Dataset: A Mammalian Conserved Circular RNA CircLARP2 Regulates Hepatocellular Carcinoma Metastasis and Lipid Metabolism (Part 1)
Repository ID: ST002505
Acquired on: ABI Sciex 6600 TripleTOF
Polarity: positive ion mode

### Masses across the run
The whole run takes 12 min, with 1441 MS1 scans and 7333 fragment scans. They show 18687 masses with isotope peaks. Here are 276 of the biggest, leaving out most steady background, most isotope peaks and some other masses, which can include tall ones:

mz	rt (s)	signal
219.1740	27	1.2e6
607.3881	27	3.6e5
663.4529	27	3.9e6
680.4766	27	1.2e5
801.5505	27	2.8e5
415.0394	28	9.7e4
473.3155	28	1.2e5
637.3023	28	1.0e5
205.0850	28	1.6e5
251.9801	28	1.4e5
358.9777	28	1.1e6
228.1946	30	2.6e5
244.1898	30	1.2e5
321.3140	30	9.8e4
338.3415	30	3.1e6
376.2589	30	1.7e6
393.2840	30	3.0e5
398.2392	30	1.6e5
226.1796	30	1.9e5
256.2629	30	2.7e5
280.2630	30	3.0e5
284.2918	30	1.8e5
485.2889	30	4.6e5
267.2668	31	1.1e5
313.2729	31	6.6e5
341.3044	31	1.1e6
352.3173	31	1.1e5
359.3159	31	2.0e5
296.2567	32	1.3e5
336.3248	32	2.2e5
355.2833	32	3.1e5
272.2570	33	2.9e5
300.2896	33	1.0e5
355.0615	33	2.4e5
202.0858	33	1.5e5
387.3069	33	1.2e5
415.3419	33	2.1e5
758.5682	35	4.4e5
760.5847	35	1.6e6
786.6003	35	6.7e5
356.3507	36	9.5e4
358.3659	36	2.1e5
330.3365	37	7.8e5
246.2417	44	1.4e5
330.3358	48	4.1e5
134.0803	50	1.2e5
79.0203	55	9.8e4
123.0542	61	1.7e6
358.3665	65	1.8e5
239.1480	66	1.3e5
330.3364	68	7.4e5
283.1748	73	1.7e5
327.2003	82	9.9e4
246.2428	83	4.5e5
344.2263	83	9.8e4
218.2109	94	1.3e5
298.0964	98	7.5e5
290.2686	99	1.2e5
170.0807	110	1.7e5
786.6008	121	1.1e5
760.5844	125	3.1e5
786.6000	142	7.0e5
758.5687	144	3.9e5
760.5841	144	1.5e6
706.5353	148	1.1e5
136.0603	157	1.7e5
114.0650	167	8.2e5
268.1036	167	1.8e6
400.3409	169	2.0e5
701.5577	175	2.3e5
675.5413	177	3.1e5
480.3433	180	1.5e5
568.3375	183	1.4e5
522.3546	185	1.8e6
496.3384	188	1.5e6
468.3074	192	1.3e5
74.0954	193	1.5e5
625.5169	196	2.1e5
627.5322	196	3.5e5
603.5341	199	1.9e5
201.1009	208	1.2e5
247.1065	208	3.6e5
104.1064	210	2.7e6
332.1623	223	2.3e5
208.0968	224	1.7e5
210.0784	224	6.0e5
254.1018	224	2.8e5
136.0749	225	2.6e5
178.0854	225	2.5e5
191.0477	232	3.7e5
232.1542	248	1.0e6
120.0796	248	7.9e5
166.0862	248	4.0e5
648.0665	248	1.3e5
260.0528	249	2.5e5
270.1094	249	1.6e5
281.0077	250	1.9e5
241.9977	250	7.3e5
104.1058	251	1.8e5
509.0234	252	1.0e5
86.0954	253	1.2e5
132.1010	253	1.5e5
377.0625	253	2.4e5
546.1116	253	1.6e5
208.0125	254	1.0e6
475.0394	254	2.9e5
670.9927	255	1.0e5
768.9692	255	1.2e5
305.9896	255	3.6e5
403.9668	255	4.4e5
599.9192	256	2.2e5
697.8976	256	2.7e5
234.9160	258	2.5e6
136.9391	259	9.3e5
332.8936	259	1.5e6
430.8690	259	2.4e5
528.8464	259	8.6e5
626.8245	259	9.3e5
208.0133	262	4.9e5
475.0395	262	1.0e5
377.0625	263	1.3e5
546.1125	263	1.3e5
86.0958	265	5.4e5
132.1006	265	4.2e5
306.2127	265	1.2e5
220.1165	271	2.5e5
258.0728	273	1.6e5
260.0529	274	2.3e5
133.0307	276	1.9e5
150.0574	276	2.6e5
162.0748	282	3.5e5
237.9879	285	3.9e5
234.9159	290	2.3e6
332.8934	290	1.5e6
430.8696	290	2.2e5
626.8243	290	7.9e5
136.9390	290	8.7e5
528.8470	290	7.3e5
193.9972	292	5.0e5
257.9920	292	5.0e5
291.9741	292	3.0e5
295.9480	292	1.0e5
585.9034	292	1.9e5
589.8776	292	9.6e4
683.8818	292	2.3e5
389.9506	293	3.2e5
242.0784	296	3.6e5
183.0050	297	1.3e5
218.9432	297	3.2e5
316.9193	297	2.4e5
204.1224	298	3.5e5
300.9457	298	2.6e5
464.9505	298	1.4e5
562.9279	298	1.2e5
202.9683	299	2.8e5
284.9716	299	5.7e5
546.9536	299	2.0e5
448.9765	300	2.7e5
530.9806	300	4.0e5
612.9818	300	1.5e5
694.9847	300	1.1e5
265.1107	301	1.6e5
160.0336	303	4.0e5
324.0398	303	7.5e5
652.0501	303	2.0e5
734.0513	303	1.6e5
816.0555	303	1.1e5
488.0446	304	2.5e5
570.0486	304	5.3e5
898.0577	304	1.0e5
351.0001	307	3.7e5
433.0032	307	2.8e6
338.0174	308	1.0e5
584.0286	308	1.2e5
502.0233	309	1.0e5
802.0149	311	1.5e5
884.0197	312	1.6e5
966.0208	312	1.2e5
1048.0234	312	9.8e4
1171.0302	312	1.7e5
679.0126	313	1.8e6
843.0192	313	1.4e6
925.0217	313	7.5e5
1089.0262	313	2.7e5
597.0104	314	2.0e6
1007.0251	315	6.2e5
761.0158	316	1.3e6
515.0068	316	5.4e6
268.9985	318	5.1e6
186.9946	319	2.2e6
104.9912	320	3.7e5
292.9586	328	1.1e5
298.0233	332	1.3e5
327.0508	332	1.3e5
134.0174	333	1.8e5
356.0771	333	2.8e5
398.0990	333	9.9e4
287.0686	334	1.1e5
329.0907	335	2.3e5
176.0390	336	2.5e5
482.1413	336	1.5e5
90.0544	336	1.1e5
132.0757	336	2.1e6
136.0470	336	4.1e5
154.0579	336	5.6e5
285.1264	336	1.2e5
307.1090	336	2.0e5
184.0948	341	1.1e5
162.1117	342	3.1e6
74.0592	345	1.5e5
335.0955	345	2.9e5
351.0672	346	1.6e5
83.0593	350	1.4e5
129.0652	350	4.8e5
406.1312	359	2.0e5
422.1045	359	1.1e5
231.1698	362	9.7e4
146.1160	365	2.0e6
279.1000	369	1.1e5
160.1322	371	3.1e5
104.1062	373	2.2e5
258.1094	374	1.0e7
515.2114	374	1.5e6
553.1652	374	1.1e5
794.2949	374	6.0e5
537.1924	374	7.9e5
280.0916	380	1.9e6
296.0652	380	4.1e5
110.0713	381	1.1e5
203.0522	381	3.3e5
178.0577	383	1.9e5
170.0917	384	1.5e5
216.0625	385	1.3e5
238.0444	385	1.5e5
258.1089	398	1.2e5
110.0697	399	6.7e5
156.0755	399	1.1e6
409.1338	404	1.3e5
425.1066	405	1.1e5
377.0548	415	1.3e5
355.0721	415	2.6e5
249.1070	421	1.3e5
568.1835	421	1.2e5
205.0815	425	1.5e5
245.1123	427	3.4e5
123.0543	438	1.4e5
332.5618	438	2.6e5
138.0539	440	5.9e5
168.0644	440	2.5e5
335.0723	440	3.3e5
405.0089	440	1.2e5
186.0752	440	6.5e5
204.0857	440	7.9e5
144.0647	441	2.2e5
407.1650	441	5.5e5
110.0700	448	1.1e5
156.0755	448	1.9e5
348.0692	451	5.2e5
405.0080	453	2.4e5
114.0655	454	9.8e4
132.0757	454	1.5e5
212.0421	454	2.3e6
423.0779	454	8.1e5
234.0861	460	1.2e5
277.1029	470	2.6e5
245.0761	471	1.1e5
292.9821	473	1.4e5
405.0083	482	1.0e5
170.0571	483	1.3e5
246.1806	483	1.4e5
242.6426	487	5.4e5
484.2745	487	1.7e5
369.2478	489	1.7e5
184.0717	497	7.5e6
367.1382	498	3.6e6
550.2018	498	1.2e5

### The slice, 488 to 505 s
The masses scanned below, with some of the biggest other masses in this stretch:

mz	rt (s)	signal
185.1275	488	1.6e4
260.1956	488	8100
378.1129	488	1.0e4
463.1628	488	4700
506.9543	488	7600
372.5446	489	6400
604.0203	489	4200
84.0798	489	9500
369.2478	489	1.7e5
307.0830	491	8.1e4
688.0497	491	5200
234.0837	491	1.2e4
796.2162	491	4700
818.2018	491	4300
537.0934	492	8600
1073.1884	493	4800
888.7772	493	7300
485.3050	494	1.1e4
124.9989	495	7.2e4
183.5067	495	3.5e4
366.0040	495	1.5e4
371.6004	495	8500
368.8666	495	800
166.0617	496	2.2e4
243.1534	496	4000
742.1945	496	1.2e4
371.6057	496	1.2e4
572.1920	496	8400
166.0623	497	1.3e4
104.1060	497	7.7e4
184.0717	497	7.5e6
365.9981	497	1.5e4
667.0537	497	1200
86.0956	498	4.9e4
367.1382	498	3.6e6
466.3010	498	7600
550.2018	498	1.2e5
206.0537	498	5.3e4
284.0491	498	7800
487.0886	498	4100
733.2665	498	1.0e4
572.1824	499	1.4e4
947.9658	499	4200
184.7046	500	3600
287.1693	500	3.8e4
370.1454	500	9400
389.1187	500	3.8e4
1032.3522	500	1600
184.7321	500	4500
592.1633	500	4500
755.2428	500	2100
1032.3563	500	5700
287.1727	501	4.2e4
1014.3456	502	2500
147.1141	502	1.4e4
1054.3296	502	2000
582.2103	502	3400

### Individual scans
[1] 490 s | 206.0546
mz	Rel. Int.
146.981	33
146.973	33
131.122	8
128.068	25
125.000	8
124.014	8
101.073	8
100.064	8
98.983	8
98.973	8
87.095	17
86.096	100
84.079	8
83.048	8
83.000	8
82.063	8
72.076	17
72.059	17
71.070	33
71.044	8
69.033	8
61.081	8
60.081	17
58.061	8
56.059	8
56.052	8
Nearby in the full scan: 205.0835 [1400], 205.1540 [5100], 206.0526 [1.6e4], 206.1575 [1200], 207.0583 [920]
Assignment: [M+Na]+ of C5H14NO4P; best candidate, uncertain: Phosphocholine, C[N+](C)(C)CCOP(=O)([O-])O.
Assigned peaks:
  60.081: C3H10N+
  69.033: C4H5O+
  82.063: C3H9NNa+
  83.048: C3H8NaO+
  86.096: C5H12N+
  125.000: C2H6O4P+ (loss of C3H8NNa)
  146.981: C2H5NaO4P+ (loss of C3H9N)
Candidates for C5H14NO4P [M+Na]+, with the chance of each:
  Phosphocholine, C[N+](C)(C)CCOP(=O)([O-])O, p=56%
  not listed, p=44%

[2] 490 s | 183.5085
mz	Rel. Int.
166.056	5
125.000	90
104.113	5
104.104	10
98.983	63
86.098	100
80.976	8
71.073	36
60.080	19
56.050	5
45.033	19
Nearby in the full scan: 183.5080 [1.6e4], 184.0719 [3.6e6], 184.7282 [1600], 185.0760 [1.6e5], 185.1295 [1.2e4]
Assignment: No annotation. The spectrum may be mixed.

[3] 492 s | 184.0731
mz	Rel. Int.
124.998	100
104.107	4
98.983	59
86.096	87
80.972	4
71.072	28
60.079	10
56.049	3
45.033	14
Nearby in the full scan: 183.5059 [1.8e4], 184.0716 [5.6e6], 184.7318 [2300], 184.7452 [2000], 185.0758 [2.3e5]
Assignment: Comes out with scan 1, and together they fit one molecule, C5H14NO4P, as [M+Na]+ there and [M+H]+ here. The ion is then C5H15NO4P+.
Assigned peaks:
  45.033: C2H5O+
  60.079: C3H10N+
  86.096: C5H12N+ (loss of H3PO4)
  98.983: H4O4P+ (loss of C5H11N)
  104.107: C5H14NO+ (loss of HPO3)

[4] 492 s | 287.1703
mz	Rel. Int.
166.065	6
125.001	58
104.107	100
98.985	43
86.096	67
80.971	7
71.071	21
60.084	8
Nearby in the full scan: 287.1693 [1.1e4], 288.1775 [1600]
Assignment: Ion formula probably C12H23N4O4+. The call may need more than this one scan.
Assigned peaks:
  86.096: C5H12N+
  104.107: C5H14NO+

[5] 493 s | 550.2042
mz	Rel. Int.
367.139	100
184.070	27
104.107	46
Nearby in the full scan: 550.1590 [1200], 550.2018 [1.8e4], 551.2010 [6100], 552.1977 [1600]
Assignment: Low-mass fragments fit 104.107 C5H14NO+. Ranked ion formulas (unconfirmed): C28H33NNaO9+ 0.09.

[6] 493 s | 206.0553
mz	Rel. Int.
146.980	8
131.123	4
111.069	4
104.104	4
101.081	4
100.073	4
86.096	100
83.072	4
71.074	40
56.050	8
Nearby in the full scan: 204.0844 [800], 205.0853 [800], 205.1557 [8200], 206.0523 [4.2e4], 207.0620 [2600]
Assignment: Composition C5H14NNaO4P+; not identified further. Another ion of the same compound would help confirm this.
Assigned peaks:
  56.050: C3H6N+
  86.096: C5H12N+

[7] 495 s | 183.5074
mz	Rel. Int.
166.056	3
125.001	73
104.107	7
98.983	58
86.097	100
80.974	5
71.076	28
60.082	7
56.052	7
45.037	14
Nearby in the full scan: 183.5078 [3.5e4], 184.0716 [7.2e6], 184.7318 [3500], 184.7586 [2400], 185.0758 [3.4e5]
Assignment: No annotation. The spectrum may be mixed.

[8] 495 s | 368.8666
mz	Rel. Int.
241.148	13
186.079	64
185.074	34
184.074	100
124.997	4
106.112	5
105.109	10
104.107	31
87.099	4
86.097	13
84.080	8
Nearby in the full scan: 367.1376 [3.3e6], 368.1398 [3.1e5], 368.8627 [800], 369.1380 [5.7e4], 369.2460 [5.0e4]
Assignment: Low-mass fragments fit 104.107 C5H14NO+, 86.097 C5H12N+, 84.080 C5H10N+.

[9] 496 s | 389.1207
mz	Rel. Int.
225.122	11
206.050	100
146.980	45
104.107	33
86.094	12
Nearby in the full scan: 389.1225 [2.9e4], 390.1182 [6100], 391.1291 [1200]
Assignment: Elutes with scan 1, and together they fit one molecule, C5H14NO4P, as [M+Na]+ there and [2M+Na]+ here. [2M+Na]+ of C5H14NO4P; best candidate, uncertain: Phosphocholine, C[N+](C)(C)CCOP(=O)([O-])O. Another ion of the same compound would help confirm this.
Assigned peaks:
  104.107: C5H14NO+

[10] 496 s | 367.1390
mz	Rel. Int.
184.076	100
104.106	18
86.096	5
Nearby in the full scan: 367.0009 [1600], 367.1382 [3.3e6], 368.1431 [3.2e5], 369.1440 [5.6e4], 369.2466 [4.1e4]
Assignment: Elutes with scan 1, and together they fit one molecule, C5H14NO4P, as [M+Na]+ there and [2M+H]+ here. The ion is then C10H29N2O8P2+.
Assigned peaks:
  86.096: C5H12N+
  104.106: C5H14NO+

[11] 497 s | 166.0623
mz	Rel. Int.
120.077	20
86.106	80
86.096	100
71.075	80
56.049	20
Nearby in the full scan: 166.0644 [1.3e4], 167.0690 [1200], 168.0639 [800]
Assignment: Composition C5H13NO3P+; not identified further. Another ion of the same compound would help confirm this. Some main peaks are unassigned, so the spectrum may be mixed.

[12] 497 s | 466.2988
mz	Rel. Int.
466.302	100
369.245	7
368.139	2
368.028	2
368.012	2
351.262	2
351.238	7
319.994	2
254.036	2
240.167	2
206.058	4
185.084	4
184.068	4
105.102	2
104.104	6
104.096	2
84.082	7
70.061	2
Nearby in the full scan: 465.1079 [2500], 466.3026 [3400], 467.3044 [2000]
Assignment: Low-mass fragments fit 105.102 C4H13N2O+, 84.082 C5H10N+.

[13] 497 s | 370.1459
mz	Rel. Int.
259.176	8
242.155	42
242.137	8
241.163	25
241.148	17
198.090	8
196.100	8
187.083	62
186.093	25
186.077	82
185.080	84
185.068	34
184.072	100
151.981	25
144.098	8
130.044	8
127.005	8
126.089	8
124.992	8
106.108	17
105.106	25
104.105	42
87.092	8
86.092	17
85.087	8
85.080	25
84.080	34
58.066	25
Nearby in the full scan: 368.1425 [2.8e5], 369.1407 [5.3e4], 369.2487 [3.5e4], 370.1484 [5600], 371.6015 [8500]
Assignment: Low-mass fragments fit 104.105 C5H14NO+, 87.092 C4H11N2+, 84.080 C5H10N+, 58.066 C3H8N+. The spectrum may be mixed.

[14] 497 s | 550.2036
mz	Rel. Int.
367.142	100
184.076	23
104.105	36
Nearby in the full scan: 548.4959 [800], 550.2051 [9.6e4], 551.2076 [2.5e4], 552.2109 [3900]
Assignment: Low-mass fragments fit 104.105 C5H14NO+. Ranked ion formulas (unconfirmed): C23H37NO12P+ 0.29; C28H33NNaO9+ 0.19.

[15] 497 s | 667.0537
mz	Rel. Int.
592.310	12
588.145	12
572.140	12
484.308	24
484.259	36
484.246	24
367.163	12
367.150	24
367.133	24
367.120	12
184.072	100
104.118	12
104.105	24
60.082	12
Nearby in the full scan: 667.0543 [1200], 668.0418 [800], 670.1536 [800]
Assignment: Low-mass fragments fit 104.118 C4H14N3+, 104.105 C5H14NO+, 60.082 C3H10N+.

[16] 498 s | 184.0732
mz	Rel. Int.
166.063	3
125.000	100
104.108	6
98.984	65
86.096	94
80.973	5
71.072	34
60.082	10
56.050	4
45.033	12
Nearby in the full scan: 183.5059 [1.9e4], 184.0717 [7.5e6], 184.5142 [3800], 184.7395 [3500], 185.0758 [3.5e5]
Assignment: Elutes with scan 1, and together they fit one molecule, C5H14NO4P, as [M+Na]+ there and [M+H]+ here. That would make the ion C5H15NO4P+.
Assigned peaks:
  45.033: C2H5O+
  60.082: C3H10N+
  80.973: H2O3P+
  86.096: C5H12N+ (loss of H3PO4)
  98.984: H4O4P+ (loss of C5H11N)
  104.108: C5H14NO+ (loss of HPO3)
  125.000: C2H6O4P+ (loss of C3H9N)

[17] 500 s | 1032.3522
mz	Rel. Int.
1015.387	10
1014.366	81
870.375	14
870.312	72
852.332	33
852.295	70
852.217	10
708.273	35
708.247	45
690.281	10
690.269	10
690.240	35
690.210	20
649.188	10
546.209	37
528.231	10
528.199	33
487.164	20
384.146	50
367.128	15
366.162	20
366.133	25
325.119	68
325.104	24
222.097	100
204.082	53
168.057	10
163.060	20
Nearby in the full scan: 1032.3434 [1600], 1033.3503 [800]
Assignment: Ion formula probably C38H66NO31+.
Assigned peaks:
  163.060: C6H11O5+
  204.082: C15H10N+
  222.097: C8H16NO6+
  325.104: C19H17O5+
  325.119: C23H17O2+
  366.133: C21H20NO5+
  487.164: C18H31O15+
  690.210: C25H40NO21+
  690.240: C26H44NO20+
  690.269: C23H48NO22+
  690.281: C27H48NO19+
  708.273: C23H50NO23+
  852.217: C26H46NO30+
  852.295: C32H54NO25+
  852.332: C33H58NO24+
  870.312: C32H56NO26+
  870.375: C34H64NO24+

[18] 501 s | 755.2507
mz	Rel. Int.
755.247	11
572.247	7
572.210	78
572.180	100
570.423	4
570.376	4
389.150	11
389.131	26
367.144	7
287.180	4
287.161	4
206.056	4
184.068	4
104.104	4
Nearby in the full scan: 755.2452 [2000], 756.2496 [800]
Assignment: Ranked ion formulas (unconfirmed): C42H40N2NaO10+ 0.22.

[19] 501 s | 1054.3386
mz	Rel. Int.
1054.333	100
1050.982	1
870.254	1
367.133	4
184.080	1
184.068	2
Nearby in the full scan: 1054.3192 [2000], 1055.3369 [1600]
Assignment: Ion formula probably C38H65NNaO31+. Another ion of the same compound would help confirm this.

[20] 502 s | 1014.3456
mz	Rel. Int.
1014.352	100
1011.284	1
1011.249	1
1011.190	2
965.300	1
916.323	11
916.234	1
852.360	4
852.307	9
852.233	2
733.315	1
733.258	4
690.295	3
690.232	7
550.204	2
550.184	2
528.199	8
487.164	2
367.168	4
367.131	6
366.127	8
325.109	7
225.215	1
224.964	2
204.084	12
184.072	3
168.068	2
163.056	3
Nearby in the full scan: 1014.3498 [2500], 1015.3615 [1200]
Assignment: Ion formula probably C38H64NO30+.
Assigned peaks:
  367.131: C25H19O3+
  367.168: C26H23O2+
  690.232: C22H44NO23+
  690.295: C31H48NO16+
  733.258: C25H49O24+
  733.315: C30H53O20+
  852.307: C36H54NO22+
  916.234: C31H50NO30+ (loss of C7H14)
  916.323: C37H58NO25+
  965.300: C37H57O29+
  1014.352: C38H64NO30+ (precursor)
Candidates for C38H63NO30 [M+H]+, with the chance of each:
  CC(=O)NC1C(O)OC(CO)C(O)C1OC1OC(CO)C(OC2OC(CO)C(O)C(OC3OC(C(=O)O)C(O)C(O)C3OC3OC(C)C(O)C(O)C3O)C2O)C(O)C1OC1OC(C)C(O)C(O)C1O, p=10%
  CC(=O)NC1C(O)OC(CO)C(O)C1OC1OC(CO)C(O)C(OC2OC(CO)C(O)C(OC3OC(C(=O)O)C(O)C(O)C3OC3OC(C)C(O)C(O)C3O)C2O)C1OC1OC(C)C(O)C(O)C1O, p=9%
  not listed, p=81%

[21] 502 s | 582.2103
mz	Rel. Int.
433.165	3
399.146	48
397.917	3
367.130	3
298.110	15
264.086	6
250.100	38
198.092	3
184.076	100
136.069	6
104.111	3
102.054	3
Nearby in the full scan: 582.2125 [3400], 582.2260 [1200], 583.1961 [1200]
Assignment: Ranked ion formulas (unconfirmed): C34H32NO8+ 0.29.

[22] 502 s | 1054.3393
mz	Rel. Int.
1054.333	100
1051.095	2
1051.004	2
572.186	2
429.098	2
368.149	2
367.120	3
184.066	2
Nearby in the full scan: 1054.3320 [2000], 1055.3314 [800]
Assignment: Ion formula probably C38H65NNaO31+.

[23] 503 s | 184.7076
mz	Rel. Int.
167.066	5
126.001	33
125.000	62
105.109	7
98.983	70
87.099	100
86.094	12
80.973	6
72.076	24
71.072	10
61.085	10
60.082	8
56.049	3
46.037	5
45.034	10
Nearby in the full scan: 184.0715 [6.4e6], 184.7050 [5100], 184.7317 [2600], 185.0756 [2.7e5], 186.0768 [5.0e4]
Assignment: No annotation. The spectrum may be mixed.

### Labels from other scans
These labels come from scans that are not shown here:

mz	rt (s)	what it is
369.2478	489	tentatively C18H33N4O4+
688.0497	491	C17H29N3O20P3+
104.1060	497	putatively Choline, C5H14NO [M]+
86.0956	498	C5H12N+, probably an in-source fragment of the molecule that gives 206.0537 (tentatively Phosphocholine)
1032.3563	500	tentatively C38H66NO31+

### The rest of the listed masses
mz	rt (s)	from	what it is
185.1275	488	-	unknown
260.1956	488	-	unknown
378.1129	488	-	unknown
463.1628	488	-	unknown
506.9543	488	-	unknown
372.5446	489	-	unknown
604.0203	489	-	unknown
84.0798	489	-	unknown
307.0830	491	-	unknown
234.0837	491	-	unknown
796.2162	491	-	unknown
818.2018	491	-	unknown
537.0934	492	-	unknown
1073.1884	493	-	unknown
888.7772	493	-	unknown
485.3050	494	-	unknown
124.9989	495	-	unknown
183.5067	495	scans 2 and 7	unknown
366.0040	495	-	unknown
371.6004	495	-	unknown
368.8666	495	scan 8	unknown
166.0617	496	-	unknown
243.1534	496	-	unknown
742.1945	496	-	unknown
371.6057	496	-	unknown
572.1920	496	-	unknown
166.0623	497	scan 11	probably C5H13NO3P+ (the spectrum may be mixed)
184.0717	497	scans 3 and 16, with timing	probably [M+H]+ of the molecule that gives 206.0537 (tentatively Phosphocholine)
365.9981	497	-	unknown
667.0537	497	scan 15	unknown
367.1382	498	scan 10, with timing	probably [2M+H]+ of the molecule that gives 206.0537 (tentatively Phosphocholine)
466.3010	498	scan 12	unknown
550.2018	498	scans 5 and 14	unknown
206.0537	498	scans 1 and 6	tentatively Phosphocholine, C5H14NO4P [M+Na]+
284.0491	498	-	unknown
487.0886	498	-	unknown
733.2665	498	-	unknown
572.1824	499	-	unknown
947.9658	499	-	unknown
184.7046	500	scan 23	unknown
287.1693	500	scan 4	tentatively C12H23N4O4+
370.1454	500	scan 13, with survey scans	probably an isotope peak of 367.1382
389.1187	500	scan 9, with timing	probably [2M+Na]+ of the molecule that gives 206.0537 (tentatively Phosphocholine)
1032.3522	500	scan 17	tentatively C38H66NO31+
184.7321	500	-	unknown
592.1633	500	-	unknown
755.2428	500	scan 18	unknown
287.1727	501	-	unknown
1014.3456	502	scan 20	tentatively C38H64NO30+
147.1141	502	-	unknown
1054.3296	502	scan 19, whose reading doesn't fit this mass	unknown
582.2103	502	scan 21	unknown

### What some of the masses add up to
- At 498 s, 5 masses probably come from one molecule, tentatively Phosphocholine (C5H14NO4P): 206.0537 [M+Na]+, 184.0717 [M+H]+, 367.1382 [2M+H]+, 389.1187 [2M+Na]+ and 86.0956 fragment.